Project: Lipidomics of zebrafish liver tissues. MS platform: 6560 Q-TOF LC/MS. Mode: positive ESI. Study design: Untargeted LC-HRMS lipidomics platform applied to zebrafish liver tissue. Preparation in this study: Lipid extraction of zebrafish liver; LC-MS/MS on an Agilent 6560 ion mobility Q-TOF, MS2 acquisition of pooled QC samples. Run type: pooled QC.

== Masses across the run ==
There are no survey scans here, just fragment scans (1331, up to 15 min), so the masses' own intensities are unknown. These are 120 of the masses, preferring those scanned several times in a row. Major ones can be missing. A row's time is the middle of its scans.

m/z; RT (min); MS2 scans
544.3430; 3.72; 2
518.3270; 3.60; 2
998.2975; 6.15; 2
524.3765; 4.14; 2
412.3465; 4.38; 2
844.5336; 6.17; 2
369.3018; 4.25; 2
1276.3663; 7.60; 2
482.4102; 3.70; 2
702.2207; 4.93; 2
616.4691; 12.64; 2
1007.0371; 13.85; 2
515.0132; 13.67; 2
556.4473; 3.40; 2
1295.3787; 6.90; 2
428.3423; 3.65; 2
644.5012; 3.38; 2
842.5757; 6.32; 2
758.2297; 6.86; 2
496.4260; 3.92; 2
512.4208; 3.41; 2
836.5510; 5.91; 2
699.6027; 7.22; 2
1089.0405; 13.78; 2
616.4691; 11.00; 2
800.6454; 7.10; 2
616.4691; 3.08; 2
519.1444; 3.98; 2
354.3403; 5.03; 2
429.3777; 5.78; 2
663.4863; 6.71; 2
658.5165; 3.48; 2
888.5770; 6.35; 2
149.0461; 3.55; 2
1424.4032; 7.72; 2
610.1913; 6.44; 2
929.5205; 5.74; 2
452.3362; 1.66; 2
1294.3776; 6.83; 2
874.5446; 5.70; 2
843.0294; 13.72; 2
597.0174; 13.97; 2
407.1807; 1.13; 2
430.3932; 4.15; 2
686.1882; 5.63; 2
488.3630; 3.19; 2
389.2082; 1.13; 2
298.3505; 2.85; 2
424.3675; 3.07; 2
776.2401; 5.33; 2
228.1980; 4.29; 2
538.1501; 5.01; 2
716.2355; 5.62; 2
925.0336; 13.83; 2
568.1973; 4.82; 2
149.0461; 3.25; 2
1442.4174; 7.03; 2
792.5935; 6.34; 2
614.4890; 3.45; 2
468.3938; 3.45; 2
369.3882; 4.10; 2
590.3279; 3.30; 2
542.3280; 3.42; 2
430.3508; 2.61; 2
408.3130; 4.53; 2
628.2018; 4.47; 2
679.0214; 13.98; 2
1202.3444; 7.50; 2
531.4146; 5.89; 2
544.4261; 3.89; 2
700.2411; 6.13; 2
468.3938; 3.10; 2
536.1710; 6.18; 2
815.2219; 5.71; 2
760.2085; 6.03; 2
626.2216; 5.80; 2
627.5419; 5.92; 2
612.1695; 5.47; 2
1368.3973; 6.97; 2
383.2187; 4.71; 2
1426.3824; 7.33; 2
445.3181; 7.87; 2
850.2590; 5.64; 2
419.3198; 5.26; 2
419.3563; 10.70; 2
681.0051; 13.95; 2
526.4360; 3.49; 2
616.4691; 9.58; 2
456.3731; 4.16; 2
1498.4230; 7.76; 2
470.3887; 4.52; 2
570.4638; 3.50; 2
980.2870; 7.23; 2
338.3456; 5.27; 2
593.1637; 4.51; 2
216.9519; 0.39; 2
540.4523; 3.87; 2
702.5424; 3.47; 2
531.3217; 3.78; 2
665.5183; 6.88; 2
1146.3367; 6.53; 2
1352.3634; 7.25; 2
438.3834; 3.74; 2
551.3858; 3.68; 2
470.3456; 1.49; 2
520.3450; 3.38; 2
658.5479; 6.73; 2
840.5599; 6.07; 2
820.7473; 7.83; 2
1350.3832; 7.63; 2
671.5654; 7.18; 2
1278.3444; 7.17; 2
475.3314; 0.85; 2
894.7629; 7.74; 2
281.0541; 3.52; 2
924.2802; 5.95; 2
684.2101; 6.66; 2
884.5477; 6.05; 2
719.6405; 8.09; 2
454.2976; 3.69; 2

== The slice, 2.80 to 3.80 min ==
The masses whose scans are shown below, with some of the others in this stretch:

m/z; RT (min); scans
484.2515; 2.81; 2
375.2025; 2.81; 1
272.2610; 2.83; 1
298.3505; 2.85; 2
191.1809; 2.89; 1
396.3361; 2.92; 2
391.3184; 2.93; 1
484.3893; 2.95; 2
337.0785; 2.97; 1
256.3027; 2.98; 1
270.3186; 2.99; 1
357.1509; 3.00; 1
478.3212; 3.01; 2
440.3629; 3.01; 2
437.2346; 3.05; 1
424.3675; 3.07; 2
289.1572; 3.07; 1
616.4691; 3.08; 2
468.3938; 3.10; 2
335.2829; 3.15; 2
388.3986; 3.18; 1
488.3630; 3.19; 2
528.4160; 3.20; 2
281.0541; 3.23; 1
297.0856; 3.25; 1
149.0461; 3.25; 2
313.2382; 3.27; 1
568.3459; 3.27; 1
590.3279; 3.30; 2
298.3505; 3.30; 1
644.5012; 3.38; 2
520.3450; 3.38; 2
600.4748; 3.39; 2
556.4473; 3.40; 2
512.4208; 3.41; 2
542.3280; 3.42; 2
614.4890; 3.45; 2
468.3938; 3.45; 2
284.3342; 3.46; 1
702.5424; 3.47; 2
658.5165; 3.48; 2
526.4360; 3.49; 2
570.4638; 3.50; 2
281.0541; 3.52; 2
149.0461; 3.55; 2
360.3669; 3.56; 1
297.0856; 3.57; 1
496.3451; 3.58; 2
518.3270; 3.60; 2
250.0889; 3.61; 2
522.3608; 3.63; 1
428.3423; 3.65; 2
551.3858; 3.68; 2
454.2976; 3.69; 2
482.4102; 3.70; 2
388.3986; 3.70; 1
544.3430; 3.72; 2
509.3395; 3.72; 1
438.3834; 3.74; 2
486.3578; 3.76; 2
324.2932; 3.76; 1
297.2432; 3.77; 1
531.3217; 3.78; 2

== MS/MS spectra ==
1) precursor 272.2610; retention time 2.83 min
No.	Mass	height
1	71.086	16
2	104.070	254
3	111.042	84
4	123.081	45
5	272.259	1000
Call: Tentatively 2-(Dodecyldimethylammonio)acetate, CCCCCCCCCCCC[N+](C)(C)CC(=O)[O-] or a related isomer (C16H33NO2, [M+H]+). Likely class: Carboxylic acids and derivatives.
Peak assignments: 71.086: C5H11+ | 104.070: C4H10NO2+ | 123.081: C8H11O+ | 272.259: precursor

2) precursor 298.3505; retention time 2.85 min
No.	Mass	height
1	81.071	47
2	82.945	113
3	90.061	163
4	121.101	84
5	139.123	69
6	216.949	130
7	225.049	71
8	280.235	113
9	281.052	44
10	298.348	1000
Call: Ion formula probably C20H44N+. This scan alone may not settle the call.

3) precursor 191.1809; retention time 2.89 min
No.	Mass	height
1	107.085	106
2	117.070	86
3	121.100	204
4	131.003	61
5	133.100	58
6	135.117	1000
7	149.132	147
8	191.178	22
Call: The ion is C14H23+.
Peak assignments: 107.085: C8H11+ | 135.117: C10H15+ | 149.132: C11H17+ | 191.178: precursor

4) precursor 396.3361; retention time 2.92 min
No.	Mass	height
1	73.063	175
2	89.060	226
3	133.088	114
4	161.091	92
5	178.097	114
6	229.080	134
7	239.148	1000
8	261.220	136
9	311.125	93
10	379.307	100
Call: Ion formula probably C20H46NO6+.
Candidates for C20H42O6 [M+NH4]+, with the chance of each: 2-[2-[2-[2-(2-decoxyethoxy)ethoxy]ethoxy]ethoxy]ethanol, CCCCCCCCCCOCCOCCOCCOCCOCCO (0.39) | CC(C)CCCCCCCOCCOCCOCCOCCOCCO (0.05) | not listed (0.56)
Peak assignments: 89.060: C4H9O2+ | 239.148: C10H23O6+ | 379.307: C20H43O6+

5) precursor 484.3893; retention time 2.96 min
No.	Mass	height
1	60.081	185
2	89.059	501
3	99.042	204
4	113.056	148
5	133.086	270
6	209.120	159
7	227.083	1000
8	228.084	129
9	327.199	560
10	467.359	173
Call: The ion is C24H54NO8+. Likely class: Organooxygen compounds.
Peak assignments: 89.059: C4H9O2+ | 133.086: C6H13O3+ | 327.199: C14H31O8+ | 467.359: C24H51O8+

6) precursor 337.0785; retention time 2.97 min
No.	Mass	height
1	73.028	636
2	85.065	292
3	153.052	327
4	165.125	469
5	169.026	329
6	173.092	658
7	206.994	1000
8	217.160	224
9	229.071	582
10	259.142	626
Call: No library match. No confident formula. Small ions: 173.092 C7H13N2O3+, 73.028 C3H5O2+.

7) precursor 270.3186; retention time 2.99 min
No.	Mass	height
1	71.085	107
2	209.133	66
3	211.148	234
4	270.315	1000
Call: Ion formula probably C18H40N+.

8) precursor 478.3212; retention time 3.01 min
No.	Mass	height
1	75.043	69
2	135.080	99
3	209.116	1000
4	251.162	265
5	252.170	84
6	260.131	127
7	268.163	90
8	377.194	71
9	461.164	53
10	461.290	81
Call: Tentatively CC(C)OCC(O)COc1ccc(C(C)(C)c2ccc(OCC(O)COC(C)C)cc2)cc1 (C27H40O6, [M+NH4]+). Likely class: Benzene and substituted derivatives. This scan alone may not settle the call.
Candidates for C27H40O6 [M+NH4]+, with the chance of each: CC(C)OCC(O)COc1ccc(C(C)(C)c2ccc(OCC(O)COC(C)C)cc2)cc1 (0.55) | not listed (0.45)
Peak assignments: 75.043: C3H7O2+ | 135.080: C9H11O+ | 209.116: C12H17O3+ | 251.162: C15H23O3+ | 377.194: C21H29O6+ | 461.290: C27H41O6+

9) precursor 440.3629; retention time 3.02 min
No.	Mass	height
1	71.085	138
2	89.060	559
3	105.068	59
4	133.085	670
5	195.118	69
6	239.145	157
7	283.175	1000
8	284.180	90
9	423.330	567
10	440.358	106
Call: Tentatively CCCCCCCCCCOCCOCCOCCOCCOCCOCCO or a related isomer (C22H46O7, [M+NH4]+). Likely class: Organooxygen compounds.
Candidates for C22H46O7 [M+NH4]+, with the chance of each: CCCCCCCCCCOCCOCCOCCOCCOCCOCCO (0.42) | CCCCCCCCC(C)OCCOCCOCCOCCOCCOCCO (in silico) (0.05) | CCCCCC(CCC)COCCOCCOCCOCCOCCOCCO (0.05) | not listed (0.48)
Peak assignments: 71.085: C5H11+ | 89.060: C4H9O2+ | 133.085: C6H13O3+ | 283.175: C12H27O7+ | 423.330: C22H47O7+ | 440.358: precursor

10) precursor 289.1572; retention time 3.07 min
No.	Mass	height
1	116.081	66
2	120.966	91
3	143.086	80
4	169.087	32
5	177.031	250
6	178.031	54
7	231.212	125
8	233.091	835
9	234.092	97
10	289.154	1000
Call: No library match. No confident formula. Neutral losses: C4H8 to 233.091. Small ions: 143.086 C11H11+, 116.081 C4H10N3O+.

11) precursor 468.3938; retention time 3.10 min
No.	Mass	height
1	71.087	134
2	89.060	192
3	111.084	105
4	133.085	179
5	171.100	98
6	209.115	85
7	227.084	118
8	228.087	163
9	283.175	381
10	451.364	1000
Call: C24H54NO7+; most likely C24H50O7 as [M+NH4]+. No structure assigned. Likely class: Organooxygen compounds.
Candidates for C24H50O7 [M+NH4]+, with the chance of each: Hexaethylene glycol monododecyl ether, CCCCCCCCCCCCOCCOCCOCCOCCOCCOCCO (0.53) | not listed (0.47)
Peak assignments: 283.175: C12H27O7+ | 451.364: C24H51O7+

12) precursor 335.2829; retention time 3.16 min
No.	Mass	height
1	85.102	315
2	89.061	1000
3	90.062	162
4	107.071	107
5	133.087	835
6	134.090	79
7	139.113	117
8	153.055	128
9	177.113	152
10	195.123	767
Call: The ion is C18H39O5+. Likely class: Organooxygen compounds.
Peak assignments: 107.071: C4H11O3+ | 195.123: C8H19O5+

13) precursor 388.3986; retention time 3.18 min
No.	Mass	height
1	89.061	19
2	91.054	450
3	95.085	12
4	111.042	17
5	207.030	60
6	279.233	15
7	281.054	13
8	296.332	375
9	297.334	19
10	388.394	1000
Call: N-Benzyldimethylstearyl ammonium, CCCCCCCCCCCCCCCCCC[N+](C)(C)Cc1ccccc1 or a close isomer (C27H50N, [M]+). Likely class: Benzene and substituted derivatives.
Peak assignments: 91.054: C7H7+ | 296.332: C20H42N+ | 388.394: precursor

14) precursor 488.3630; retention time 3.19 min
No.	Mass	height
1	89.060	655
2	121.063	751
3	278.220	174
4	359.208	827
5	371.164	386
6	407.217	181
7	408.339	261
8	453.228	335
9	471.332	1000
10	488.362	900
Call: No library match. No confident formula. Neutral losses: NH3 to 471.332. Small ions: 89.060 C4H9O2+. Often a marker: 89.060 (polyethylene glycol unit); isomers are possible.

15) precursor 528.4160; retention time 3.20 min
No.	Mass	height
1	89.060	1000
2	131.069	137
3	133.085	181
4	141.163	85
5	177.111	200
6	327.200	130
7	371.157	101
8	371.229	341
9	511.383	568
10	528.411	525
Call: Tentatively CCCCCCCCCCOCCOCCOCCOCCOCCOCCOCCOCCO or a related isomer (C26H54O9, [M+NH4]+). Likely class: Organooxygen compounds.
Peak assignments: 89.060: C4H9O2+ | 133.085: C6H13O3+ | 141.163: C10H21+ | 177.111: C8H17O4+ | 327.200: C14H31O8+ | 371.229: C16H35O9+ | 511.383: C26H55O9+ | 528.411: precursor

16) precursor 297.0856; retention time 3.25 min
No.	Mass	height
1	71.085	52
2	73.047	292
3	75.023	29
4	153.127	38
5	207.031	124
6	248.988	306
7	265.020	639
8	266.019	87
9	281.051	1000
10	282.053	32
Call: Likely siloxane background ion.

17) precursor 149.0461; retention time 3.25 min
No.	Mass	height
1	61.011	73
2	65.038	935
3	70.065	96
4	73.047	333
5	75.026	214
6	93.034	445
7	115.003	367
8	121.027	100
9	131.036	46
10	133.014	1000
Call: Ion formula probably C6H5N4O+. This scan alone may not settle the call.
Peak assignments: 121.027: C5H3N3O+•

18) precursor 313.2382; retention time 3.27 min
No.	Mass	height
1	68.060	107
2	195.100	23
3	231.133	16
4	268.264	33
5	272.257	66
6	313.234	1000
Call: Ion formula probably C16H34NaO4+. This ion alone may not settle the call.

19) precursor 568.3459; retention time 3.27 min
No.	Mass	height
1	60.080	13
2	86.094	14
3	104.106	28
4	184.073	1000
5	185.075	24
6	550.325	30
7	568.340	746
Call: Level 3: LPC 22:6 | C30H50NO7P | [M+H]+.
Peak assignments: 184.073: C5H15NO4P+ | 568.340: precursor

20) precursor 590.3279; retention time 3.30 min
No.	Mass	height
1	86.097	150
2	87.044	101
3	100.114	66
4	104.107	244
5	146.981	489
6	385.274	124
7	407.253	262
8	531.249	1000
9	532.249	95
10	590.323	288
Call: Comes out with scan 19, and the two masses fit one molecule, C30H50NO7P, as [M+H]+ there and [M+Na]+ here. A weak lead: LPC 22:6, C30H50NO7P, [M+Na]+.
Peak assignments: 86.097: C5H12N+ | 87.044: C4H7O2+ | 104.107: C5H14NO+ | 146.981: C2H5NaO4P+ | 385.274: C25H37O3+ | 531.249: C27H41NaO7P+ | 590.323: precursor

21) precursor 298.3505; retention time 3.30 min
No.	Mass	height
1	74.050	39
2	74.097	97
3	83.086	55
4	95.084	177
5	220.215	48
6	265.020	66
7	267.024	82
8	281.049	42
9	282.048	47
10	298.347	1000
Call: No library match. No confident formula. Small ions: 83.086 C6H11+, 74.097 C4H12N+.

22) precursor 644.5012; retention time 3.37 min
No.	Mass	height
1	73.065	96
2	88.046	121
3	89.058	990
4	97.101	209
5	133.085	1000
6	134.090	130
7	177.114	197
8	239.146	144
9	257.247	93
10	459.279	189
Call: C32H70NO11+; most likely C32H66O11 as [M+NH4]+. No structure assigned. Likely class: Organooxygen compounds.
Candidates for C32H66O11 [M+NH4]+, with the chance of each: CCCCCCCCCCCCOCCOCCOCCOCCOCCOCCOCCOCCOCCOCCO (0.24) | CC(C)CC(C)CC(CC(C)C)OCCOCCOCCOCCOCCOCCOCCOCCOCCOCCO (0.06) | CCCCCCCCCCC(C)OCCOCCOCCOCCOCCOCCOCCOCCOCCOCCO (in silico) (0.04) | not listed (0.66)
Peak assignments: 73.065: C4H9O+ | 97.101: C7H13+ | 133.085: C6H13O3+ | 177.114: C11H15NO+• | 257.247: C16H33O2+ | 459.279: C20H43O11+

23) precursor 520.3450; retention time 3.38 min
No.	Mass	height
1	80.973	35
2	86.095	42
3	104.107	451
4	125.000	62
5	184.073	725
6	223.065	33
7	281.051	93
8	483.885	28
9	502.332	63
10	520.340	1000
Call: [M+H]+ of LPC 18:2, C26H50NO7P (rule-based lipid annotation). Double-bond position and branching are not determined.
Peak assignments: 80.973: H2O3P+ | 104.107: C5H14NO+ | 125.000: C2H6O4P+ | 184.073: C5H15NO4P+ | 520.340: precursor

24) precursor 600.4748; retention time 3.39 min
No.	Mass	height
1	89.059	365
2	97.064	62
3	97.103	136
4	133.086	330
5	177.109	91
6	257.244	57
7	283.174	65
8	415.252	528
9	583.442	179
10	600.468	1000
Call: Polidocanol, CCCCCCCCCCCCOCCOCCOCCOCCOCCOCCOCCOCCOCCO or a close isomer (C30H62O10, [M+NH4]+). Likely class: Organooxygen compounds.
Candidates for C30H62O10 [M+NH4]+, with the chance of each: Polidocanol, CCCCCCCCCCCCOCCOCCOCCOCCOCCOCCOCCOCCOCCO (0.48) | not listed (0.52)
Peak assignments: 89.059: C4H9O2+ | 97.064: C6H9O+ | 133.086: C6H13O3+ | 283.174: C12H27O7+ | 415.252: C18H39O10+ | 583.442: C30H63O10+ | 600.468: precursor

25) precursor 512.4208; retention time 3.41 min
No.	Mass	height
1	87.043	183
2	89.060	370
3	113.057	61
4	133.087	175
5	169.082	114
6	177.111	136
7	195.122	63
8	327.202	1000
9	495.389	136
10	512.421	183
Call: C26H58NO8+; most likely C26H54O8 as [M+NH4]+. No structure assigned. Likely class: Organooxygen compounds.
Candidates for C26H54O8 [M+NH4]+, with the chance of each: Dodecylheptaglycol, CCCCCCCCCCCCOCCOCCOCCOCCOCCOCCOCCO (0.13) | CCCCCCCCCCC(C)OCCOCCOCCOCCOCCOCCOCCO (in silico) (0.07) | CCCCCCCC(CCCC)OCCOCCOCCOCCOCCOCCOCCO (0.06) | not listed (0.74)
Peak assignments: 87.043: C4H7O2+ | 89.060: C4H9O2+ | 177.111: C8H17O4+ | 195.122: C8H19O5+ | 327.202: C14H31O8+ | 495.389: C26H55O8+ | 512.421: precursor

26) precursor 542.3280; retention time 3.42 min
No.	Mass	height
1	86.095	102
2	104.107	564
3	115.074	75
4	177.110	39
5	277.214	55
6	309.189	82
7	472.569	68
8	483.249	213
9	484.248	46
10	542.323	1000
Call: Elutes with scan 23, and together they fit one molecule, C26H50NO7P, as [M+H]+ there and [M+Na]+ here. A weak lead: LPC 18:2, C26H50NO7P, [M+Na]+.
Peak assignments: 104.107: C5H14NO+ | 277.214: C16H30NaO2+ | 483.249: C23H41NaO7P+ | 542.323: precursor

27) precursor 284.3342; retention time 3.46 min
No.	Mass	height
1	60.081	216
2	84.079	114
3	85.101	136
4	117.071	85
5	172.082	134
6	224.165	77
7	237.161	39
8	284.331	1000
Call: The ion is C19H42N+. This scan alone may not settle the call.

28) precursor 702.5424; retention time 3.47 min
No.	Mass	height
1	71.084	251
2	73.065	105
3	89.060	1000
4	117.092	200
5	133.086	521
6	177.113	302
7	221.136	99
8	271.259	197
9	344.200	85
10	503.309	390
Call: Ion formula probably C35H76NO12+.
Candidates for C35H72O12 [M+NH4]+, with the chance of each: CCCCCCCCCCCCCOCCOCCOCCOCCOCCOCCOCCOCCOCCOCCOCCO (0.41) | not listed (0.59)
Peak assignments: 73.065: C4H9O+ | 89.060: C4H9O2+ | 117.092: C6H13O2+ | 133.086: C6H13O3+ | 177.113: C8H17O4+

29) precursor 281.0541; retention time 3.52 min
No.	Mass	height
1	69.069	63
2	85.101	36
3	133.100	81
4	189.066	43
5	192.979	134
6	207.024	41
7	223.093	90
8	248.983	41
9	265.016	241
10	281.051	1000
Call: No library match. No confident formula. Small ions: 69.069 C5H9+.

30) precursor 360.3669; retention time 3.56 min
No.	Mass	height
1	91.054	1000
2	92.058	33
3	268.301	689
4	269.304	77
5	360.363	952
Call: Cetalkonium, CCCCCCCCCCCCCCCC[N+](C)(C)Cc1ccccc1 or a close isomer (C25H46N, [M]+). Likely class: Benzene and substituted derivatives.
Peak assignments: 91.054: C7H7+ | 268.301: C18H38N+ | 360.363: precursor

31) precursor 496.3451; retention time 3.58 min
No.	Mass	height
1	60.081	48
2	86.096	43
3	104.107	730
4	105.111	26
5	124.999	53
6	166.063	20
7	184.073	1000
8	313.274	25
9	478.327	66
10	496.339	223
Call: Level 3: LPC 16:0 | C24H50NO7P | [M+H]+. The spectrum gives chain length, not branching or attachment site.
Peak assignments: 60.081: C3H10N+ | 86.096: C5H12N+ | 104.107: C5H14NO+ | 124.999: C2H6O4P+ | 184.073: C5H15NO4P+ | 478.327: C24H49NO6P+ | 496.339: precursor

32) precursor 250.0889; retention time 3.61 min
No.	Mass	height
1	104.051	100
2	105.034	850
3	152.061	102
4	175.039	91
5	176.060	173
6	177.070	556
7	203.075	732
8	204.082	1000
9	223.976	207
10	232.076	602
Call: The ion is C16H12NO2+. This scan alone may not settle the call.

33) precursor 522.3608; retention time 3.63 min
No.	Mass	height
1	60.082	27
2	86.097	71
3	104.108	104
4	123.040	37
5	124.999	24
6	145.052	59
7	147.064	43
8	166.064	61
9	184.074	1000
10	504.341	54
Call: Fragments are those of a lysophosphatidylcholine. Mass fits LPC 18:1, C26H52NO7P, as [M+H]+.
Peak assignments: 86.097: C5H12N+ | 104.108: C5H14NO+ | 166.064: C12H8N+ | 184.074: C5H15NO4P+ | 504.341: C26H51NO6P+

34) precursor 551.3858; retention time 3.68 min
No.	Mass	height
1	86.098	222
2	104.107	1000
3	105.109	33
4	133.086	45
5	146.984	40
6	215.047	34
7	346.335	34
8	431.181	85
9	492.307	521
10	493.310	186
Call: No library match. No confident formula. Neutral losses: C3H9N to 492.307. Small ions: 104.107 C5H14NO+. Often a marker: 104.107 (choline); isomers are possible.

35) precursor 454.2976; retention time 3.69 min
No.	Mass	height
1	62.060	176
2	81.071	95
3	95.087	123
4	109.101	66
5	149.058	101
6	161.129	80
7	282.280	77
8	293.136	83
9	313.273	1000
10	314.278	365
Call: Fragments are those of a lysophosphatidylethanolamine. Mass fits LPE 16:0, C21H44NO7P, as [M+H]+.
Peak assignments: 62.060: C2H8NO+ | 81.071: C6H9+ | 109.101: C8H13+ | 282.280: C18H36NO+ | 313.273: C19H37O3+

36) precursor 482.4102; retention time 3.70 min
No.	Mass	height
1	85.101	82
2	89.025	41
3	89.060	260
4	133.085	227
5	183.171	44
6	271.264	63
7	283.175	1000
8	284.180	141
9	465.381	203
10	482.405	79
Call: C25H56NO7+; most likely C25H52O7 as [M+NH4]+. No structure assigned. Likely class: Organooxygen compounds.
Candidates for C25H52O7 [M+NH4]+, with the chance of each: CCCCCCCCCCCCCOCCOCCOCCOCCOCCOCCO (0.20) | CCCCCCCCCCCC(C)OCCOCCOCCOCCOCCOCCO (in silico) (0.10) | not listed (0.70)
Peak assignments: 85.101: C6H13+ | 283.175: C12H27O7+ | 465.381: C25H53O7+ | 482.405: precursor

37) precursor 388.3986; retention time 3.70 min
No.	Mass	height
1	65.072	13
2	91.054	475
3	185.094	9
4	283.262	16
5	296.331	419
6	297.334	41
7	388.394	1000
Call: N-Benzyldimethylstearyl ammonium, CCCCCCCCCCCCCCCCCC[N+](C)(C)Cc1ccccc1 or a close isomer (C27H50N, [M]+). Likely class: Benzene and substituted derivatives.
Peak assignments: 91.054: C7H7+ | 296.331: C20H42N+ | 388.394: precursor

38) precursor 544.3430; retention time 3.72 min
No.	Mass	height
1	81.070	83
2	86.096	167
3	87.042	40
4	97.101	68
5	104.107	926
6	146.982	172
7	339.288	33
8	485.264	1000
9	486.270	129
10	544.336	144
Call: C26H52NNaO7P+; most likely C26H52NO7P as [M+Na]+. No structure assigned. Likely class: Glycerophospholipids.
Peak assignments: 81.070: C6H9+ | 86.096: C5H12N+ | 97.101: C7H13+ | 104.107: C5H14NO+ | 146.982: C2H5NaO4P+ | 485.264: C23H43NaO7P+ | 544.336: precursor

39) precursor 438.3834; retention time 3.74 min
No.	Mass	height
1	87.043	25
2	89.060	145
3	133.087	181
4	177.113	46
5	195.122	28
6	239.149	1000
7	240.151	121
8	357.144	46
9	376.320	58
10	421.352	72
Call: C23H52NO6+; most likely C23H48O6 as [M+NH4]+. No structure assigned. Likely class: Organooxygen compounds.
Candidates for C23H48O6 [M+NH4]+, with the chance of each: 2-[2-[2-[2-(2-tridecoxyethoxy)ethoxy]ethoxy]ethoxy]ethanol, CCCCCCCCCCCCCOCCOCCOCCOCCOCCO (0.16) | CCCCCCCCCCCC(C)OCCOCCOCCOCCOCCO (in silico) (0.12) | not listed (0.72)
Peak assignments: 239.149: C10H23O6+ | 421.352: C23H49O6+

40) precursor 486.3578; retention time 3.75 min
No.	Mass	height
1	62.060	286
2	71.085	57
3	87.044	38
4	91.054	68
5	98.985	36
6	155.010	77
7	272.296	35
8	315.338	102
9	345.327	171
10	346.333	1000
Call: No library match. Tentative formulas, best first: C25H48N3O6+ 0.11. Small ions: 91.054 C7H7+, 71.085 C5H11+, 62.060 C2H8NO+.

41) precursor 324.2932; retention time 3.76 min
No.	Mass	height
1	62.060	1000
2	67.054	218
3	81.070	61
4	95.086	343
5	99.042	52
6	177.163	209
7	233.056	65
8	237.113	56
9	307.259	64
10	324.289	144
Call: NAE 18:2, C20H37NO2, [M+H]+; N-acylethanolamine by its class-specific fragments. Double-bond position and branching are not determined.
Peak assignments: 62.060: C2H8NO+ | 67.054: C5H7+ | 81.070: C6H9+ | 95.086: C7H11+ | 177.163: C13H21+ | 324.289: precursor

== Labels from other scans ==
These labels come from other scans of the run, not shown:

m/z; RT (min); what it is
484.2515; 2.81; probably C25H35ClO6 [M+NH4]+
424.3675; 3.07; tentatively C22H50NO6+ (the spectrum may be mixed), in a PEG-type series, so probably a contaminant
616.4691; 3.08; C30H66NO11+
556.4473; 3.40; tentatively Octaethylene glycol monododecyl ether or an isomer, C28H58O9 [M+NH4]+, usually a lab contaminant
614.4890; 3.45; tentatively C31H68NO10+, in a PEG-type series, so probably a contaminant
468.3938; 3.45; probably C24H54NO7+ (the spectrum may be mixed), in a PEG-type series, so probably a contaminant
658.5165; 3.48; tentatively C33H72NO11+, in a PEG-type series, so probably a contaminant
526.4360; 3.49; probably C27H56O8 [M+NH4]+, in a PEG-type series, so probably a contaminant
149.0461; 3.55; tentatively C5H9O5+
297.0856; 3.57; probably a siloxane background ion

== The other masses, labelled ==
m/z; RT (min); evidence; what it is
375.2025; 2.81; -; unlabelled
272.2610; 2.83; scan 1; tentatively 2-(Dodecyldimethylammonio)acetate or an isomer, C16H33NO2 [M+H]+, usually a lab contaminant
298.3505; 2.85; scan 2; tentatively C20H44N+
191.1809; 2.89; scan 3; C14H23+
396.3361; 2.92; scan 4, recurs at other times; tentatively C20H46NO6+ (perhaps background, or a peak's tail)
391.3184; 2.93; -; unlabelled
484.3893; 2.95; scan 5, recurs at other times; C24H54NO8+ (perhaps background, or a peak's tail)
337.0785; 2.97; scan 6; unlabelled
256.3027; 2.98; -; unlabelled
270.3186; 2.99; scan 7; tentatively C18H40N+
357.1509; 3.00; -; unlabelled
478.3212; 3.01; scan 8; tentatively CC(C)OCC(O)COc1ccc(C(C)(C)c2ccc(OCC(O)COC(C)C)cc2)cc1, C27H40O6 [M+NH4]+, usually a lab contaminant
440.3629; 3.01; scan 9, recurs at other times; tentatively CCCCCCCCCCOCCOCCOCCOCCOCCOCCO or an isomer, C22H46O7 [M+NH4]+, usually a lab contaminant (perhaps background, or a peak's tail)
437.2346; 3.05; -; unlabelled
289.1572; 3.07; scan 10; unlabelled
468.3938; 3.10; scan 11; probably C24H50O7 [M+NH4]+, in a PEG-type series, so probably a contaminant
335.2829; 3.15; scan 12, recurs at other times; C18H39O5+ (perhaps background, or a peak's tail)
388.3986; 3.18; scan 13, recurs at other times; N-Benzyldimethylstearyl ammonium or an isomer, C27H50N [M]+, usually a lab contaminant (perhaps background, or a peak's tail)
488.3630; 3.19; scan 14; unlabelled
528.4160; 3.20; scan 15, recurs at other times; tentatively CCCCCCCCCCOCCOCCOCCOCCOCCOCCOCCOCCO or an isomer, C26H54O9 [M+NH4]+, usually a lab contaminant (perhaps background, or a peak's tail)
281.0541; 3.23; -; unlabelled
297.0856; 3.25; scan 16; probably a siloxane background ion
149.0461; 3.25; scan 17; tentatively C6H5N4O+
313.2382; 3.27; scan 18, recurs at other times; tentatively C16H34NaO4+ (perhaps background, or a peak's tail)
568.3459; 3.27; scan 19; LPC 22:6, C30H50NO7P [M+H]+
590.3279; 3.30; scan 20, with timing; probably [M+Na]+ of the molecule that gives 568.3459 (LPC 22:6)
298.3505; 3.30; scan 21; unlabelled
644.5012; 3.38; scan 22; probably C32H66O11 [M+NH4]+, in a PEG-type series, so probably a contaminant
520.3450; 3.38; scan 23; LPC 18:2, C26H50NO7P [M+H]+
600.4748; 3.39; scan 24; Polidocanol or an isomer, C30H62O10 [M+NH4]+, usually a lab contaminant
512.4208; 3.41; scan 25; probably C26H54O8 [M+NH4]+, in a PEG-type series, so probably a contaminant
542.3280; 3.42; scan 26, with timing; probably [M+Na]+ of the molecule that gives 520.3450 (LPC 18:2)
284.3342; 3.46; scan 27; probably C19H42N+
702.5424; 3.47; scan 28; tentatively C35H76NO12+, in a PEG-type series, so probably a contaminant
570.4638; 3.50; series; likely an ethoxylated polymer, one of a series with steps of C2H4O
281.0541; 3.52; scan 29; unlabelled
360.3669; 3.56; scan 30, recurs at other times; Cetalkonium or an isomer, C25H46N [M]+, usually a lab contaminant (perhaps background, or a peak's tail)
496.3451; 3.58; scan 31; LPC 16:0, C24H50NO7P [M+H]+
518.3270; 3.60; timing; probably [M+Na]+ of the molecule that gives 496.3451 (LPC 16:0)
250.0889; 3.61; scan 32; probably C16H12NO2+
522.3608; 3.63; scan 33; LPC 18:1, C26H52NO7P [M+H]+
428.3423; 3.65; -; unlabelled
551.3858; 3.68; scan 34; unlabelled
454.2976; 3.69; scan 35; LPE 16:0, C21H44NO7P [M+H]+
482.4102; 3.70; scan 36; probably C25H52O7 [M+NH4]+, in a PEG-type series, so probably a contaminant
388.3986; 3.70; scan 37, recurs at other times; N-Benzyldimethylstearyl ammonium or an isomer, C27H50N [M]+, usually a lab contaminant (perhaps background, or a peak's tail)
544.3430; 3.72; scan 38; probably C26H52NO7P [M+Na]+
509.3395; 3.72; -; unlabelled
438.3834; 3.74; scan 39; probably C23H48O6 [M+NH4]+, in a PEG-type series, so probably a contaminant
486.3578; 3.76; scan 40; unlabelled
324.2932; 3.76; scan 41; NAE 18:2, C20H37NO2 [M+H]+
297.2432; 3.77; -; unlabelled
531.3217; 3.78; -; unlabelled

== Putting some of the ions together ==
- At 3.27 min, 2 masses probably come from one molecule, LPC 22:6 (C30H50NO7P): 568.3459 [M+H]+ and 590.3279 [M+Na]+.
- At 3.38 min, 2 masses probably come from one molecule, LPC 18:2 (C26H50NO7P): 520.3450 [M+H]+ and 542.3280 [M+Na]+.
- At 3.58 min, 2 masses probably come from one molecule, LPC 16:0 (C24H50NO7P): 496.3451 [M+H]+ and 518.3270 [M+Na]+.